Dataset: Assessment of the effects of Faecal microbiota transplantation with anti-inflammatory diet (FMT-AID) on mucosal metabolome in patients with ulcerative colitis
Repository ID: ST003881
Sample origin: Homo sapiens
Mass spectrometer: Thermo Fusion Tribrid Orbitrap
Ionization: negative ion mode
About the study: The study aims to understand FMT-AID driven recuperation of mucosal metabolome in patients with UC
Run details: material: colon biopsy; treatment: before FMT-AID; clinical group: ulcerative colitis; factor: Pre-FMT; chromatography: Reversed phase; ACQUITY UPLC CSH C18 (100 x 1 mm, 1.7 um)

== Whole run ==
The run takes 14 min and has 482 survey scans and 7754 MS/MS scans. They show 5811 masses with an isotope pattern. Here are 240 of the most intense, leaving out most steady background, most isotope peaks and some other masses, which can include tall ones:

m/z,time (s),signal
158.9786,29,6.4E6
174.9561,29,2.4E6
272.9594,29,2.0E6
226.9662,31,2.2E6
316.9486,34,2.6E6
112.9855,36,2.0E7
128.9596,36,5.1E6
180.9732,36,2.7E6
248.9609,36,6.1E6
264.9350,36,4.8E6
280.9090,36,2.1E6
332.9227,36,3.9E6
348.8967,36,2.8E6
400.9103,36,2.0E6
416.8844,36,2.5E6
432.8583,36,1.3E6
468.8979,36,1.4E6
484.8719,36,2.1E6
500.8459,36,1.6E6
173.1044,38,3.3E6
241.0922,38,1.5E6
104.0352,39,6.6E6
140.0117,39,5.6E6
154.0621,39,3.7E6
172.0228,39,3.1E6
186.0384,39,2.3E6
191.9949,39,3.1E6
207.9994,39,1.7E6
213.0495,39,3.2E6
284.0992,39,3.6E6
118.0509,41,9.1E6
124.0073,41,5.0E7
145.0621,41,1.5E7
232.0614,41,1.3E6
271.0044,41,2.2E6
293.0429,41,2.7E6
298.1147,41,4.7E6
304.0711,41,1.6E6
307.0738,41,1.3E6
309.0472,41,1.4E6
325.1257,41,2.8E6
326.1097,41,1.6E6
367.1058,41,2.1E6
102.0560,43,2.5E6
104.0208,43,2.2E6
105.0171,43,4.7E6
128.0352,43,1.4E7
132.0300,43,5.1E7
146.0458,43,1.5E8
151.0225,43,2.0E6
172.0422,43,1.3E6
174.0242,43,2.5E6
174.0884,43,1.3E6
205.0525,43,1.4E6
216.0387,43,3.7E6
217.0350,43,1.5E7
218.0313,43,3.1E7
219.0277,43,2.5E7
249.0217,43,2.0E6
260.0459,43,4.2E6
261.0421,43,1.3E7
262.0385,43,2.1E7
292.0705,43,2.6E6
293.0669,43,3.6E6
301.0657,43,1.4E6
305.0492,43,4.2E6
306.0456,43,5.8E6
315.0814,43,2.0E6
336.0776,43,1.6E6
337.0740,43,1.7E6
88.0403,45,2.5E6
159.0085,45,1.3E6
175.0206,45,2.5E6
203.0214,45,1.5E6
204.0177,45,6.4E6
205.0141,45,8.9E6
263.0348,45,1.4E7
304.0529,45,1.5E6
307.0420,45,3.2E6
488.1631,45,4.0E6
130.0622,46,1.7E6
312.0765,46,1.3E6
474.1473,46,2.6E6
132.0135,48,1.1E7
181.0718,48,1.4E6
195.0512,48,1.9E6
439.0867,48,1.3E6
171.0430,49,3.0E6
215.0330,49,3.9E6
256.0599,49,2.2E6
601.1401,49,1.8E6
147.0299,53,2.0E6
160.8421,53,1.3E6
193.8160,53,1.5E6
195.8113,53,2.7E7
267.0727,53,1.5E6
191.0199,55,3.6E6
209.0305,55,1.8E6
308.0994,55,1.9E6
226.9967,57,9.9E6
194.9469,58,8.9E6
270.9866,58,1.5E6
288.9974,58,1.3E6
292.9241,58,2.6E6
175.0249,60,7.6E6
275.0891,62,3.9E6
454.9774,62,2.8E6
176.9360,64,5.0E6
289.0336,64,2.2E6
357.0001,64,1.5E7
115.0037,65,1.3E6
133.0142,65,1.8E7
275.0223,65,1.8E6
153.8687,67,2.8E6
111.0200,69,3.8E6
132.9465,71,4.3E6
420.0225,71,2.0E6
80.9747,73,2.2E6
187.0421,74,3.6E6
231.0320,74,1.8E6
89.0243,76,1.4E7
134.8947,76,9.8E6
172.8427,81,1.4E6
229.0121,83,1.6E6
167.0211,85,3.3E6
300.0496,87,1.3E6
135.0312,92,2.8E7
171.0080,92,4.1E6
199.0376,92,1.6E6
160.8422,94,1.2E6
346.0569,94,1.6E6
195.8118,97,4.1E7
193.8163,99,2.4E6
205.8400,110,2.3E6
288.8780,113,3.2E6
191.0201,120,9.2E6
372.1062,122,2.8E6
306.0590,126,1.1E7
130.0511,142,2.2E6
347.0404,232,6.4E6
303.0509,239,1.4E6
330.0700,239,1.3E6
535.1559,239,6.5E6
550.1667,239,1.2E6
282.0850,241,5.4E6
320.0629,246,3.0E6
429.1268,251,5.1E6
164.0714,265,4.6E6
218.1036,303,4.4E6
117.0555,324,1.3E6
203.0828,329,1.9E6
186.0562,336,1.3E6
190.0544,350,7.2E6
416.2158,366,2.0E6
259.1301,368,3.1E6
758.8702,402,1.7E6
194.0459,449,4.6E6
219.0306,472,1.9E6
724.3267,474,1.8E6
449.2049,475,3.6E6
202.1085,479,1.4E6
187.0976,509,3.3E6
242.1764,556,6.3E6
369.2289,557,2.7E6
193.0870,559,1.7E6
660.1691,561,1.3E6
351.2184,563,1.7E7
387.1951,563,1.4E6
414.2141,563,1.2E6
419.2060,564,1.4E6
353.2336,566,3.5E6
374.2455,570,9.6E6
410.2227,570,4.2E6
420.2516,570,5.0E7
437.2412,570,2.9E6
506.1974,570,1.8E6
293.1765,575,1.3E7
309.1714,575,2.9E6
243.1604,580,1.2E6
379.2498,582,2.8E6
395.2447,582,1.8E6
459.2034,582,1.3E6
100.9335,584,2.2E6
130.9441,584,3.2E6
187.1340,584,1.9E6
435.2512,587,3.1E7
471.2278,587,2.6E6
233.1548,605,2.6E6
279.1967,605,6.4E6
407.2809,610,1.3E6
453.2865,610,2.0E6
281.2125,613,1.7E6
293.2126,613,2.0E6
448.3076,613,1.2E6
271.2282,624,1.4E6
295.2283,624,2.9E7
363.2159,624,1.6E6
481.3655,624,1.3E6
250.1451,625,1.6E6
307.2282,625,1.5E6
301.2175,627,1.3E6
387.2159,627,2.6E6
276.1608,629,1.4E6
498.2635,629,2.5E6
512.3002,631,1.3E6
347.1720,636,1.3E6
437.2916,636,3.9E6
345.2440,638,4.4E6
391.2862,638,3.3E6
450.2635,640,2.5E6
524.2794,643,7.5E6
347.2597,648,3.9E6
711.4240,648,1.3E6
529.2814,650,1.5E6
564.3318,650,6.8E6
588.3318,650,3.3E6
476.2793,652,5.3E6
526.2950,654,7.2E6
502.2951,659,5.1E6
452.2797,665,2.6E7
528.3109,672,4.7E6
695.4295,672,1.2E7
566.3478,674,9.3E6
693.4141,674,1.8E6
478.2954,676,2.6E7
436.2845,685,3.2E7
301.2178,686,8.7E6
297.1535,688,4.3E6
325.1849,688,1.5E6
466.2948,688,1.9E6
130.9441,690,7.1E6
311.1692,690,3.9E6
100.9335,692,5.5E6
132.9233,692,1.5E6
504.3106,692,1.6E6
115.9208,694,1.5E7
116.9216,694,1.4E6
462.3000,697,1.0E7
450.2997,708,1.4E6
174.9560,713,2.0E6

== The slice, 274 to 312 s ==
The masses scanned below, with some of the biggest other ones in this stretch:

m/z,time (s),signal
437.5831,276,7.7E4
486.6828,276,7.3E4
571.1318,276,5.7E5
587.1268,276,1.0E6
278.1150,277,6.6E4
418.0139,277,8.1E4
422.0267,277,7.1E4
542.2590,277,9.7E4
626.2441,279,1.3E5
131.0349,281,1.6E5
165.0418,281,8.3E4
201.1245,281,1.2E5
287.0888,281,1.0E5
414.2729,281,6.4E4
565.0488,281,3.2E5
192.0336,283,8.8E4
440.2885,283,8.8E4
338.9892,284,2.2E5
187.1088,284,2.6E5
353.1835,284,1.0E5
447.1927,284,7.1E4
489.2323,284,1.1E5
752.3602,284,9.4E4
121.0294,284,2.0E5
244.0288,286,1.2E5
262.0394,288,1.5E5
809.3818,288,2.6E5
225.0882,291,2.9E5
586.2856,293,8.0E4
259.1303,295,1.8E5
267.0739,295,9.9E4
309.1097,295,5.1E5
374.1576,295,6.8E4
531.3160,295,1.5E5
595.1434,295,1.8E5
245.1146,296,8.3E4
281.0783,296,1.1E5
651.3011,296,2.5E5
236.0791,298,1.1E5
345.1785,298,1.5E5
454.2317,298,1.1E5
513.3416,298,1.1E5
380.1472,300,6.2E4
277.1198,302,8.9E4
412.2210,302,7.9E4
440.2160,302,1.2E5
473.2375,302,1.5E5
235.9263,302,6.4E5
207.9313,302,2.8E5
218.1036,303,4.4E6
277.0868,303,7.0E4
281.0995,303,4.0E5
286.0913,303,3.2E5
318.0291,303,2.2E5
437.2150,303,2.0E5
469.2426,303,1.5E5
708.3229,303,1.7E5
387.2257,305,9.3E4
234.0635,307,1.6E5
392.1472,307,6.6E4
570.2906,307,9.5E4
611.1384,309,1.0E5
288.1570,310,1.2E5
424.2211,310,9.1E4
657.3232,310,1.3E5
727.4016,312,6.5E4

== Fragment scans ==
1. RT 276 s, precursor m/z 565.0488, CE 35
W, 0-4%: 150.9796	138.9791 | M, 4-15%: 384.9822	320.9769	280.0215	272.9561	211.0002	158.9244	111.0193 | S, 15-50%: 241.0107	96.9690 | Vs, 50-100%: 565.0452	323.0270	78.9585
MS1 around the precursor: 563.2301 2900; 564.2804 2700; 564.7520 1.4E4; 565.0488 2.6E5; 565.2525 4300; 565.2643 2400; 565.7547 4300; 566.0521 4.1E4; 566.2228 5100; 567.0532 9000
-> [M-H]- of Uridine diphosphate glucose (C15H24N2O17P2); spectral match. O=c1nc(O)ccn1C1OC(COP(=O)(O)OP(=O)(O)OC2OC(CO)C(O)C(O)C2O)C(O)C1O Regioisomers cannot be ruled out by MS2. Belongs to Nucleosides, nucleotides, and analogues > Pyrimidine nucleotides.
Fragment ions:
  78.9585 = O3P-
  96.9690 = H2O4P-
  111.0193 = C4H3N2O2-
  138.9791 = C2H4O5P-
  150.9796 = C3H4O5P-
  211.0002 = C5H8O7P-
  241.0107 = C6H10O8P-
  280.0215 = C8H11NO8P-
  320.9769 = C6H11O11P2-
  384.9822 = C9H11N2O11P2-
  565.0452 = C15H23N2O17P2- (precursor)

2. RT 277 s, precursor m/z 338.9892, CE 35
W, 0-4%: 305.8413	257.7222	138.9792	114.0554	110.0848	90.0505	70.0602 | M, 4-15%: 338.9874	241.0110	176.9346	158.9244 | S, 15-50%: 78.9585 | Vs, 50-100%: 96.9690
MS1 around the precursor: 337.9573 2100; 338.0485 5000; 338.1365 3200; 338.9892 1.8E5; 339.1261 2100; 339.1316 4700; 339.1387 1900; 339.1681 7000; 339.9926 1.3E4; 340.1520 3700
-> Likely formula C6H14O12P2 ([M-H]-, ion C6H13O12P2-). (p = 0.99).
Fragment ions:
  78.9585 = O3P-
  96.9690 = H2O4P-
  241.0110 = C6H10O8P- loss of H3PO4
  338.9874 = C6H13O12P2- (precursor)

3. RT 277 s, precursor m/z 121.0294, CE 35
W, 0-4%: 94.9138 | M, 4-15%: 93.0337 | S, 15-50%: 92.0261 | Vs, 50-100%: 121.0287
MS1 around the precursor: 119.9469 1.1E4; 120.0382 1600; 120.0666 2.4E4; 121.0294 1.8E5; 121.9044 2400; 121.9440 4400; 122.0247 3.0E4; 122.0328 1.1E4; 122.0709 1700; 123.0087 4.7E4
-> Composition C7H5O2-; not identified further. (p = 0.95).
Ranked candidates for C7H6O2 [M-H]-:
  4-hydroxybenzaldehyde, O=Cc1ccc(O)cc1 (0.07)
  2-Hydroxybenzaldehyde, O=Cc1ccccc1O (0.07)
  3-Hydroxybenzaldehyde, O=Cc1cccc(O)c1 (0.05)
  other (0.81)
Fragment ions:
  92.0261 = C6H4O-•
  93.0337 = C6H5O- loss of CO
  121.0287 = C7H5O2- (precursor)

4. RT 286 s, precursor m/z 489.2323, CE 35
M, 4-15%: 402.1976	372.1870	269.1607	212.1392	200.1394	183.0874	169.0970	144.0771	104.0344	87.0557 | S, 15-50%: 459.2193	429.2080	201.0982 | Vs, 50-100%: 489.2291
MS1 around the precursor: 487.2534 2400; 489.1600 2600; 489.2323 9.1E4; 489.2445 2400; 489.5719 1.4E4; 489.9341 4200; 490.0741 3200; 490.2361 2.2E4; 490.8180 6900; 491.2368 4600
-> Mass differences fit CH2O to 459.2193, C2H4O2 to 429.2080. No confident formula. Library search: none.

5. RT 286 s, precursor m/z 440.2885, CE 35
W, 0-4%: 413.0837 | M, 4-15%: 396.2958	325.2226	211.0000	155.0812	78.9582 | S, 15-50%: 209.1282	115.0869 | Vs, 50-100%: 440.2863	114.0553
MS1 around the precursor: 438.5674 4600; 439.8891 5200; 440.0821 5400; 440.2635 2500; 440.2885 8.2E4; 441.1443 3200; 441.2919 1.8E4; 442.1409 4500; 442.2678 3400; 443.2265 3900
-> Likely formula C21H39N5O5 ([M-H]-, ion C21H38N5O5-). (p = 0.72).
Ranked candidates for C21H39N5O5 [M-H]-:
  CC(C)C(N)C(=O)NC(CCCCN)C(=O)NC(C(=O)N1CCCC1C(=O)O)C(C)C (in silico) (0.11)
  other (0.89)
Fragment ions:
  114.0553 = C5H8NO2-
  115.0869 = C5H11N2O-
  155.0812 = C7H11N2O2-
  209.1282 = C11H17N2O2-
  325.2226 = C16H29N4O3-
  396.2958 = C20H38N5O3- loss of CO2
  440.2863 = C21H38N5O5- (precursor)

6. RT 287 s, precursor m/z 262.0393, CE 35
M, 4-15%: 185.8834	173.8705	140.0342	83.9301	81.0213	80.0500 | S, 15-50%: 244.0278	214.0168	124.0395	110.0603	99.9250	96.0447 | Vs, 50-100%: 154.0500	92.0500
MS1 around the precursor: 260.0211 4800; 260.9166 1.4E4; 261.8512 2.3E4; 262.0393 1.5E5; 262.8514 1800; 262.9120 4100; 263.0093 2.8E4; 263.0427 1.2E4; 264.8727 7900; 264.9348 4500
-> Tentative composition C9H12NO6S-. (p = 0.70).
Fragment ions:
  80.0500 = C5H6N-
  92.0500 = C6H6N-
  96.0447 = C5H6NO-
  110.0603 = C6H8NO-
  124.0395 = C6H6NO2-
  140.0342 = C6H6NO3-
  154.0500 = C7H8NO3-
  214.0168 = C8H8NO4S- loss of CH4O2
  244.0278 = C9H10NO5S- loss of H2O

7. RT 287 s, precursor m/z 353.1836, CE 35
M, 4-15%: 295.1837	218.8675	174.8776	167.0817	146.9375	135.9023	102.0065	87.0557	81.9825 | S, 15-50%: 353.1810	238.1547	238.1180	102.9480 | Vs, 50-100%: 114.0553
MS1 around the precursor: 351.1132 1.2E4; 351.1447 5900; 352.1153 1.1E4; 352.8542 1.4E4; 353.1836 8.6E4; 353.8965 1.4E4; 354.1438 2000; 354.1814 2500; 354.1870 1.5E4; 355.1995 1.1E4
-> Candidate ion formulas, none certain: C16H25N4O5- 0.33. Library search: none.

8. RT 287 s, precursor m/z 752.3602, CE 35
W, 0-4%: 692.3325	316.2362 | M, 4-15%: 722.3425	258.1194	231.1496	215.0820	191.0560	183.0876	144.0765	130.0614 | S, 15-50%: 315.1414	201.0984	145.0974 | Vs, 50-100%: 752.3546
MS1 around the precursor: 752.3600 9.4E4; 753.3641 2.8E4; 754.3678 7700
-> Mass differences fit CH2O to 722.3425, C2H4O2 to 692.3325. No confident formula. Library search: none.

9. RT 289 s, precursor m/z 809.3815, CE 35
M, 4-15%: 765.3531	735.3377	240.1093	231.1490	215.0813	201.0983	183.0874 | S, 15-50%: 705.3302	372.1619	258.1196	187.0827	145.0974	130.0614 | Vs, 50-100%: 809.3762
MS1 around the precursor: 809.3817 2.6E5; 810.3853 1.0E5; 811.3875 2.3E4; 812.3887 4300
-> No confident formula. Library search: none.

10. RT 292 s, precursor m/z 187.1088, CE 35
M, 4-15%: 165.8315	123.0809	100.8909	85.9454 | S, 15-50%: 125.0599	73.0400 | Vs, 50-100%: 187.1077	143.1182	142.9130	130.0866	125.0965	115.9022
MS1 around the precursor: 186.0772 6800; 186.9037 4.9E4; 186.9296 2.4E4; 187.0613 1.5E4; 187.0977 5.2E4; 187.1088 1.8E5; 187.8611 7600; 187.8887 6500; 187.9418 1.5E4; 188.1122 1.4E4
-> Likely formula C8H16N2O3 ([M-H]-, ion C8H15N2O3-). (p = 0.94). Likely class: Carboxylic acids and derivatives.
Ranked candidates for C8H16N2O3 [M-H]-:
  Gly-Leu, CC(C)CC(NC(=O)CN)C(=O)O (0.38)
  Gly-Ile, CCC(C)C(NC(=O)CN)C(=O)O (0.06)
  other (0.56)
Fragment ions:
  73.0400 = C2H5N2O-
  125.0599 = C7H9O2- loss of CH6N2O
  130.0866 = C6H12NO2- loss of C2H3NO
  143.1182 = C7H15N2O- loss of CO2
  187.1077 = C8H15N2O3- (precursor)

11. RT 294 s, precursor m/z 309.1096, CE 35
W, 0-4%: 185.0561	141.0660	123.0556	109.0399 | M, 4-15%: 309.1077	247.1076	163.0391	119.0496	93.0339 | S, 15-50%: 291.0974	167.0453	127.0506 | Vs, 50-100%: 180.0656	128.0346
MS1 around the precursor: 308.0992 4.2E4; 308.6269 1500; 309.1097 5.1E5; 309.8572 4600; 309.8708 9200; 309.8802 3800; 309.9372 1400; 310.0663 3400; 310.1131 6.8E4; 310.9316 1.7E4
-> [M-H]-, C14H18N2O6, O=C(O)C(Cc1ccc(O)cc1)NC(=O)CCC(N)C(=O)O, Glutamyltyrosine [level 2]. Belongs to Organic acids and derivatives > Carboxylic acids and derivatives.
Fragment ions:
  93.0339 = C6H5O-
  109.0399 = C5H5N2O-
  119.0496 = C8H7O-
  123.0556 = C6H7N2O-
  127.0506 = C5H7N2O2-
  128.0346 = C5H6NO3-
  141.0660 = C6H9N2O2-
  163.0391 = C9H7O3-
  167.0453 = C7H7N2O3-
  180.0656 = C9H10NO3-
  185.0561 = C7H9N2O4-
  247.1076 = C13H15N2O3- loss of CH2O3
  291.0974 = C14H15N2O5- loss of H2O
  309.1077 = C14H17N2O6- (precursor)

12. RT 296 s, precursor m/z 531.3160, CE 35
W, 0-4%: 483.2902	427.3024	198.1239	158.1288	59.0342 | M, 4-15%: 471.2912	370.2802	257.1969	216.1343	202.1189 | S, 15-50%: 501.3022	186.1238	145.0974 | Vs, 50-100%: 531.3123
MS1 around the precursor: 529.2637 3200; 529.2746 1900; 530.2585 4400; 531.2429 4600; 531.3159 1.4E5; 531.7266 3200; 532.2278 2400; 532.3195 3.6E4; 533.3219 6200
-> Composition C23H43N6O8-; not identified further. (p = 0.99). Likely class: Polypeptides.
Fragment ions:
  145.0974 = C6H13N2O2-
  158.1288 = C7H16N3O-
  186.1238 = C8H16N3O2-
  198.1239 = C9H16N3O2-
  202.1189 = C8H16N3O3-
  216.1343 = C9H18N3O3-
  257.1969 = C12H25N4O2-
  370.2802 = C18H36N5O3-
  427.3024 = C20H39N6O4-
  471.2912 = C21H39N6O6- loss of C2H4O2
  483.2902 = C22H39N6O6- loss of CH4O2
  501.3022 = C22H41N6O7- loss of CH2O
  531.3123 = C23H43N6O8- (precursor)

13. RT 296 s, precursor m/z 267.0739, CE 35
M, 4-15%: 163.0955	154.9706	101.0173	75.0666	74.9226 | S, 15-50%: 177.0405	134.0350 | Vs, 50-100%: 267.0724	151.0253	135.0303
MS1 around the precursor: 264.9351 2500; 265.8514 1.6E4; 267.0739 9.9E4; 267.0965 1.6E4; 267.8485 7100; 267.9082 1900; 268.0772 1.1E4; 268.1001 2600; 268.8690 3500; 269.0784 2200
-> Likely formula C10H12N4O5 ([M-H]-, ion C10H11N4O5-). (p = 0.97).
Ranked candidates for C10H12N4O5 [M-H]-:
  O=c1[nH]c(=O)n(C2CC(O)C(CO)O2)c2nc[nH]c12 (0.08)
  O=c1[nH]c(=O)c2ncn(C3CC(O)C(CO)O3)c2[nH]1 (0.06)
  O=c1c2ncn(C3CC(O)C(CO)O3)c2ncn1O (0.05)
  xanthosine, O=c1nc(O)c2c(ncn2C2CC(O)C(CO)O2)[nH]1 (0.03)
  other (0.78)
Fragment ions:
  134.0350 = C6H4N3O-
  135.0303 = C5H3N4O-
  151.0253 = C5H3N4O2-
  177.0405 = C7H5N4O2- loss of C3H6O3
  267.0724 = C10H11N4O5- (precursor)

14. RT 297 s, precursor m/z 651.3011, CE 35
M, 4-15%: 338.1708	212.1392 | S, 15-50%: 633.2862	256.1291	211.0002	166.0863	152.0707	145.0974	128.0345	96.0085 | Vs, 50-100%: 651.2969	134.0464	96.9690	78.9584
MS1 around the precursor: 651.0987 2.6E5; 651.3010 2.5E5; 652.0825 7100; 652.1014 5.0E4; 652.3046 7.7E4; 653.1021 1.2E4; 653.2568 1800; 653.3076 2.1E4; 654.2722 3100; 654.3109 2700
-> Mass differences fit H2O to 633.2862. No confident formula. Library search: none. The spectrum may be mixed.

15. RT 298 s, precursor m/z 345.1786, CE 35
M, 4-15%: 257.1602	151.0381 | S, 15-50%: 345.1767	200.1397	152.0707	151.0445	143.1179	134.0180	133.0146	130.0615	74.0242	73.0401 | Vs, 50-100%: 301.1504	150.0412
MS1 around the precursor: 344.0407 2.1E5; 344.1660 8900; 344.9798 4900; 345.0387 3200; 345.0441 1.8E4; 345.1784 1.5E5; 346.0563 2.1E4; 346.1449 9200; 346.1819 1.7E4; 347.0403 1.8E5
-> Likely formula C14H26N4O6 ([M-H]-, ion C14H25N4O6-). (p = 0.98). Likely class: Polypeptides.
Fragment ions:
  73.0401 = C2H5N2O-
  74.0242 = C2H4NO2-
  130.0615 = C4H8N3O2-
  143.1179 = C7H15N2O-
  151.0381 = C6H5N3O2-•
  152.0707 = C8H10NO2-
  200.1397 = C9H18N3O2-
  257.1602 = C11H21N4O3- loss of C3H4O3
  301.1504 = C12H21N4O5- loss of C2H4O
  345.1767 = C14H25N4O6- (precursor)

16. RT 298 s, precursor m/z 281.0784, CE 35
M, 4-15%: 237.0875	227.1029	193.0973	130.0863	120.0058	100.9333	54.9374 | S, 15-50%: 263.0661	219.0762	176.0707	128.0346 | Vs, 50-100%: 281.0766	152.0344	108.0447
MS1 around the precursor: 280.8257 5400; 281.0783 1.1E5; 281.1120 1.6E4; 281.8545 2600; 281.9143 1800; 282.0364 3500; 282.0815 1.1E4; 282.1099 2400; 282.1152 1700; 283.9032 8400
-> Composition C12H13N2O6-; not identified further. (p = 1.00). Likely class: Carboxylic acids and derivatives.
Fragment ions:
  108.0447 = C6H6NO-
  128.0346 = C5H6NO3-
  152.0344 = C7H6NO3-
  176.0707 = C10H10NO2-
  193.0973 = C10H13N2O2- loss of C2O4
  219.0762 = C11H11N2O3- loss of CH2O3
  237.0875 = C11H13N2O4- loss of CO2
  263.0661 = C12H11N2O5- loss of H2O
  281.0766 = C12H13N2O6- (precursor)

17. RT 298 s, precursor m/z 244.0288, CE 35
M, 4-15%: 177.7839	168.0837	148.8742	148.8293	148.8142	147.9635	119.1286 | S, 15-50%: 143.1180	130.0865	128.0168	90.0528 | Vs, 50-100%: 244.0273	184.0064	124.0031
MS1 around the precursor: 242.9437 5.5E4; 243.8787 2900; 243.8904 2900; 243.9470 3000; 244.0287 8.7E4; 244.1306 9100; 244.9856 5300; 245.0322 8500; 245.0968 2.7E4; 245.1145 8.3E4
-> Tentative composition C9H10NO5S-. (p = 0.55).
Fragment ions:
  128.0168 = C5H6NOS-
  184.0064 = C7H6NO3S- loss of C2H4O2
  244.0273 = C9H10NO5S- (precursor)

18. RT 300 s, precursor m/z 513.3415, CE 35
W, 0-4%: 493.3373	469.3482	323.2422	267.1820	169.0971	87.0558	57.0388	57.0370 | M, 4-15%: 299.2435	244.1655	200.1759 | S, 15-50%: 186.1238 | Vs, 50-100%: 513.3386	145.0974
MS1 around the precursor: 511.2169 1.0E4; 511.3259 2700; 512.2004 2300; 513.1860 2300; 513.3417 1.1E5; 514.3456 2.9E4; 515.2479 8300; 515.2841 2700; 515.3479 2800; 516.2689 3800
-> No confident formula. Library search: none.

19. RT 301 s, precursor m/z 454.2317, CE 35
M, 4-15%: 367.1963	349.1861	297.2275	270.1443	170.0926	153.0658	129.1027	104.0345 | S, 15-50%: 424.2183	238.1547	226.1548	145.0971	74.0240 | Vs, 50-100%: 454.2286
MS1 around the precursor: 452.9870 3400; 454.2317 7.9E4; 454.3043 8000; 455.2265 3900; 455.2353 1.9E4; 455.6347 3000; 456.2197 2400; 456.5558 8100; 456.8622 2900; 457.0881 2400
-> Likely formula C20H33N5O7 ([M-H]-, ion C20H32N5O7-). (p = 0.97).
Ranked candidates for C20H33N5O7 [M-H]-:
  CC(C)C(NC(=O)C1CCCN1C(=O)CNC(=O)C1CCCN1)C(=O)NC(CO)C(=O)O (in silico) (0.12)
  CC(C)C(NC(=O)C1CCCN1C(=O)C1CCCN1C(=O)CN)C(=O)NC(CO)C(=O)O (in silico) (0.07)
  other (0.81)
Fragment ions:
  74.0240 = C2H4NO2-
  104.0345 = C3H6NO3-
  129.1027 = C6H13N2O-
  145.0971 = C6H13N2O2-
  153.0658 = C7H9N2O2-
  170.0926 = C7H12N3O2-
  226.1548 = C11H20N3O2-
  238.1547 = C12H20N3O2-
  270.1443 = C12H20N3O4-
  297.2275 = C15H29N4O2-
  349.1861 = C17H25N4O4-
  367.1963 = C17H27N4O5- loss of C3H5NO2
  424.2183 = C19H30N5O6- loss of CH2O
  454.2286 = C20H32N5O7- (precursor)

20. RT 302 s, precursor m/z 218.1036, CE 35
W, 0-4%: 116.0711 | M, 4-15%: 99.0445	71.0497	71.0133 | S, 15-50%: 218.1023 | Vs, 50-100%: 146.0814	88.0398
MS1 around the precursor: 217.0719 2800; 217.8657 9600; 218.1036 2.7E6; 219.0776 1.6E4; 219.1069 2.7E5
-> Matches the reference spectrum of pantothenic acid. Formula C9H17NO5, ion [M-H]-, structure OCC(C)(C)C(O)C(=O)NCCC(=O)O. Belongs to Organooxygen compounds.
Fragment ions:
  71.0133 = C3H3O2-
  71.0497 = C4H7O-
  88.0398 = C3H6NO2-
  99.0445 = C5H7O2-
  116.0711 = C5H10NO2-
  146.0814 = C6H12NO3- loss of C3H4O2
  218.1023 = C9H16NO5- (precursor)

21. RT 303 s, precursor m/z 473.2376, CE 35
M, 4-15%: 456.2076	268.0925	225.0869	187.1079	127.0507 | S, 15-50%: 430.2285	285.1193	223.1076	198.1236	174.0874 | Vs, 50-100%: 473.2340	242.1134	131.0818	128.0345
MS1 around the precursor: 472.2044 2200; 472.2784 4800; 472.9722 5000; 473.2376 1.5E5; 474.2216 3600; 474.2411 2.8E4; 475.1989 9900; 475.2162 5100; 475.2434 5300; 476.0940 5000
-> Mass differences fit NH3 to 456.2076, HNCO to 430.2285. No confident formula. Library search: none.

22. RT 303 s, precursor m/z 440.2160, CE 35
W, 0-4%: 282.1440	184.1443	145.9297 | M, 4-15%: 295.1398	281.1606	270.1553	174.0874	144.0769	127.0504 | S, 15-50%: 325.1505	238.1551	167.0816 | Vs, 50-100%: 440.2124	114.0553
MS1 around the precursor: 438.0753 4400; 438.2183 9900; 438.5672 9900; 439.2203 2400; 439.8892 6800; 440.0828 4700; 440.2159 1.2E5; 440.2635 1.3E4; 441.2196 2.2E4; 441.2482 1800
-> Tentative composition C19H30N5O7-. (p = 0.55).
Fragment ions:
  114.0553 = C5H8NO2-
  127.0504 = C5H7N2O2-
  144.0769 = C5H10N3O2-
  167.0816 = C8H11N2O2-
  174.0874 = C6H12N3O3-
  184.1443 = C9H18N3O-
  238.1551 = C12H20N3O2-
  281.1606 = C13H21N4O3-
  282.1440 = C13H20N3O4-
  295.1398 = C13H19N4O4-
  325.1505 = C14H21N4O5-
  440.2124 = C19H30N5O7- (precursor)

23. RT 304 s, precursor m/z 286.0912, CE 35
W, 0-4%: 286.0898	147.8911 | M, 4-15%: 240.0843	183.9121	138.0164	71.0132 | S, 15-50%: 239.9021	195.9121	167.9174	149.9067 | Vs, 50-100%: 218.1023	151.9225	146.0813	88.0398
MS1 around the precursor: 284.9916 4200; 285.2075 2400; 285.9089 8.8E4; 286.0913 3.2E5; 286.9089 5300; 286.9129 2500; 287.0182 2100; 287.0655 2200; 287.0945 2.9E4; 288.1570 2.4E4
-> Comes out with scan 20, and together they fit one molecule, C9H17NO5, as [M-H]- there and [M-H+HCOONa]- here. That would make the ion C10H17NNaO7-.
Fragment ions:
  71.0132 = C3H3O2-
  88.0398 = C3H6NO2-
  138.0164 = C4H5NNaO3-
  146.0813 = C6H12NO3-
  218.1023 = C9H16NO5- loss of CHNaO2
  240.0843 = C9H15NNaO5- loss of CH2O2
  286.0898 = C10H17NNaO7- (precursor)

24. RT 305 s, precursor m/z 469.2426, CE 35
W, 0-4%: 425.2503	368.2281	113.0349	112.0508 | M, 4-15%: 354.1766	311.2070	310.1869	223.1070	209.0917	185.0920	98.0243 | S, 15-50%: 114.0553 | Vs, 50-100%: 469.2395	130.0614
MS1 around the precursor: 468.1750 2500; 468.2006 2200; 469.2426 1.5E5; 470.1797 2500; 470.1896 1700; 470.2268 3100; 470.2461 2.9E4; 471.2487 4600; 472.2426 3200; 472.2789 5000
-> No confident formula. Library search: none.

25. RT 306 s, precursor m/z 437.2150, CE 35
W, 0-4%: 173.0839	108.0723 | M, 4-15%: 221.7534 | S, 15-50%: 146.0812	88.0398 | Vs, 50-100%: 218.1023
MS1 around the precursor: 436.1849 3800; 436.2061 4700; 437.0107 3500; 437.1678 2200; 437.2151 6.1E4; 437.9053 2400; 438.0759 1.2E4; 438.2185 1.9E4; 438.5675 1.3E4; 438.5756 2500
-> Appears at about the same time as scan 20, and the two masses fit one molecule, C9H17NO5, as [M-H]- there and [2M-H]- here. So this ion is probably C18H33N2O10-.
Fragment ions:
  88.0398 = C3H6NO2-
  146.0812 = C6H12NO3-
  218.1023 = C9H16NO5-

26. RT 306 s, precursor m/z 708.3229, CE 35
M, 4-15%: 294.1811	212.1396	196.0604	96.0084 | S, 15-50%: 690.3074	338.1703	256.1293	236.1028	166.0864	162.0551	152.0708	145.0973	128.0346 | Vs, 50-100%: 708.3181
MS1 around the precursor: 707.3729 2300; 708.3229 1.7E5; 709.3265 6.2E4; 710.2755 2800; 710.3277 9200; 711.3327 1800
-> Mass differences fit H2O to 690.3074. No confident formula. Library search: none.

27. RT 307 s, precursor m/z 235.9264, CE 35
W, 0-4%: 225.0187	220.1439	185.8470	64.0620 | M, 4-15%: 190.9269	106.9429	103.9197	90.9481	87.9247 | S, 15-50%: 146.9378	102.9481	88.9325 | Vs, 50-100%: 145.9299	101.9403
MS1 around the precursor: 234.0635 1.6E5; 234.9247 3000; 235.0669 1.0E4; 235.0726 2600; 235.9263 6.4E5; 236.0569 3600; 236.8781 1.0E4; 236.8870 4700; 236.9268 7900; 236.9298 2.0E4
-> Likely inorganic or metal-containing ion. (p = 0.80)

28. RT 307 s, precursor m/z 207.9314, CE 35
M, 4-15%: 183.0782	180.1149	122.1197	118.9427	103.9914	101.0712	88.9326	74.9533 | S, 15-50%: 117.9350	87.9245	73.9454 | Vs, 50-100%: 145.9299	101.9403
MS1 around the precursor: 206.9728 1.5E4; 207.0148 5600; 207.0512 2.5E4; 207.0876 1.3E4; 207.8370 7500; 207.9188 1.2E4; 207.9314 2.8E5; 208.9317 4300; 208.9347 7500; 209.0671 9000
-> Likely inorganic or metal-containing ion. (p = 0.80)

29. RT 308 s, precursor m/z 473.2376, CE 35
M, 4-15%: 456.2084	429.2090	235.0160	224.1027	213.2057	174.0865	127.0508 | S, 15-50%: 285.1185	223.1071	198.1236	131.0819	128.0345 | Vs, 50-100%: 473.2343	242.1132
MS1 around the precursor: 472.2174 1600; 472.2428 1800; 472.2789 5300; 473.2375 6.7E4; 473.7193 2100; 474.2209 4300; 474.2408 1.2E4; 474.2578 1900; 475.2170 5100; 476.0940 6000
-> Mass differences fit NH3 to 456.2084. No confident formula. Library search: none.

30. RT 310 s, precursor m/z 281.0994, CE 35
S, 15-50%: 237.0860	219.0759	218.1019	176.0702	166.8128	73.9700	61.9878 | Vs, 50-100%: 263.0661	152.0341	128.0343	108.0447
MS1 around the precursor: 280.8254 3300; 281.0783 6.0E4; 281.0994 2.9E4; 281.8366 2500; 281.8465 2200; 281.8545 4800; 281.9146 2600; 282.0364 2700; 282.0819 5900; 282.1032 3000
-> Comes out with scan 20, and the two masses fit one molecule, C9H17NO5, as [M-H]- there and [M+NO3]- here. So this ion is probably C9H17N2O8-.
Fragment ions:
  108.0447 = C6H6NO-
  128.0343 = C5H6NO3-
  152.0341 = C7H6NO3-

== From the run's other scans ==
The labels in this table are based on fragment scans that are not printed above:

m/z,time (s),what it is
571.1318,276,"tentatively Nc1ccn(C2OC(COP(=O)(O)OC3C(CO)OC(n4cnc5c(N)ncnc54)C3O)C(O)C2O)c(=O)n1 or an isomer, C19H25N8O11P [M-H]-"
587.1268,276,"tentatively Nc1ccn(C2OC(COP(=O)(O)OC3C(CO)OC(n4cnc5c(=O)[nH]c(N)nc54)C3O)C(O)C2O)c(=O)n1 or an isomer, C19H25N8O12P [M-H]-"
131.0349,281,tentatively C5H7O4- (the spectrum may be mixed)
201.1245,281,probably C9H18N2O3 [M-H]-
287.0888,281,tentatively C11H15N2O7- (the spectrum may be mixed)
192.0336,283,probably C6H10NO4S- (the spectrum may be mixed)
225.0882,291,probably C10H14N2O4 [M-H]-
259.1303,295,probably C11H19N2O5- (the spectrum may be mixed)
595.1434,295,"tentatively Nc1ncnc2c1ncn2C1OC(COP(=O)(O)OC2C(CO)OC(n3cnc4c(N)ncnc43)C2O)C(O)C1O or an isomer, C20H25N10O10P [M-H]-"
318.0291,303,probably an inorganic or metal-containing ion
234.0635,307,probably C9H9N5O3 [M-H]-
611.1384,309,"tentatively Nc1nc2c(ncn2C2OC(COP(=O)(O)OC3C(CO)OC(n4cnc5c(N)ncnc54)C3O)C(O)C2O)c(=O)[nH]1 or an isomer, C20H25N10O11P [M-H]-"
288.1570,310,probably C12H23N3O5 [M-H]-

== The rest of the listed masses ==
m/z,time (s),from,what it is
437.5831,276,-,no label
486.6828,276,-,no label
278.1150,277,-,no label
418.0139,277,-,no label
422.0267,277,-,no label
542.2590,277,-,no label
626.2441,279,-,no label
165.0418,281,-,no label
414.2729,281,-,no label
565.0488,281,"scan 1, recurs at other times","putatively Uridine diphosphate glucose or an isomer, C15H24N2O17P2 [M-H]- (perhaps background, or a peak's tail)"
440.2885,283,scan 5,probably C21H39N5O5 [M-H]-
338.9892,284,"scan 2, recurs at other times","probably C6H14O12P2 [M-H]- (perhaps background, or a peak's tail)"
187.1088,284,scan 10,probably C8H16N2O3 [M-H]-
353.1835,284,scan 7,no label
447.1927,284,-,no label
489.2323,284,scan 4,no label
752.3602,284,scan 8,no label
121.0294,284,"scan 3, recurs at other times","C7H5O2- (perhaps background, or a peak's tail)"
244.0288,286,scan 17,tentatively C9H10NO5S-
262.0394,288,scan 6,tentatively C9H12NO6S-
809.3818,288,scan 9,no label
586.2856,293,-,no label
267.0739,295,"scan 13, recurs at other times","probably C10H12N4O5 [M-H]- (perhaps background, or a peak's tail)"
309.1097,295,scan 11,"putatively Glutamyltyrosine, C14H18N2O6 [M-H]-"
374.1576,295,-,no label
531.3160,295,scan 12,C23H43N6O8-
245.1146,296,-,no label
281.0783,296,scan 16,C12H13N2O6-
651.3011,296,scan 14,no label
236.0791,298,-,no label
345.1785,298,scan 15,probably C14H26N4O6 [M-H]-
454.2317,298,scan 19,probably C20H33N5O7 [M-H]-
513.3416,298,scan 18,no label
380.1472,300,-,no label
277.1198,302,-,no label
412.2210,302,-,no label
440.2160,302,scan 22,tentatively C19H30N5O7-
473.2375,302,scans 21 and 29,no label
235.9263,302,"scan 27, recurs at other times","probably an inorganic or metal-containing ion (perhaps background, or a peak's tail)"
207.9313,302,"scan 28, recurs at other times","probably an inorganic or metal-containing ion (perhaps background, or a peak's tail)"
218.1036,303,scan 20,"putatively pantothenic acid, C9H17NO5 [M-H]-"
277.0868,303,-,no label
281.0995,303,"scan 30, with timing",probably [M+NO3]- of the molecule that gives 218.1036 (putatively pantothenic acid)
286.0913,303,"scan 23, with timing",probably [M-H+HCOONa]- of the molecule that gives 218.1036 (putatively pantothenic acid)
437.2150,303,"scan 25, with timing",probably [2M-H]- of the molecule that gives 218.1036 (putatively pantothenic acid)
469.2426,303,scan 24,no label
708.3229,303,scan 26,no label
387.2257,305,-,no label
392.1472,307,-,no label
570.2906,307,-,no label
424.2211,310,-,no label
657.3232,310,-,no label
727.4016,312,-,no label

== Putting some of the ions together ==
- At 303 s, 4 masses probably come from one molecule, putatively pantothenic acid (C9H17NO5): 218.1036 [M-H]-, 281.0995 [M+NO3]-, 286.0913 [M-H+HCOONa]- and 437.2150 [2M-H]-.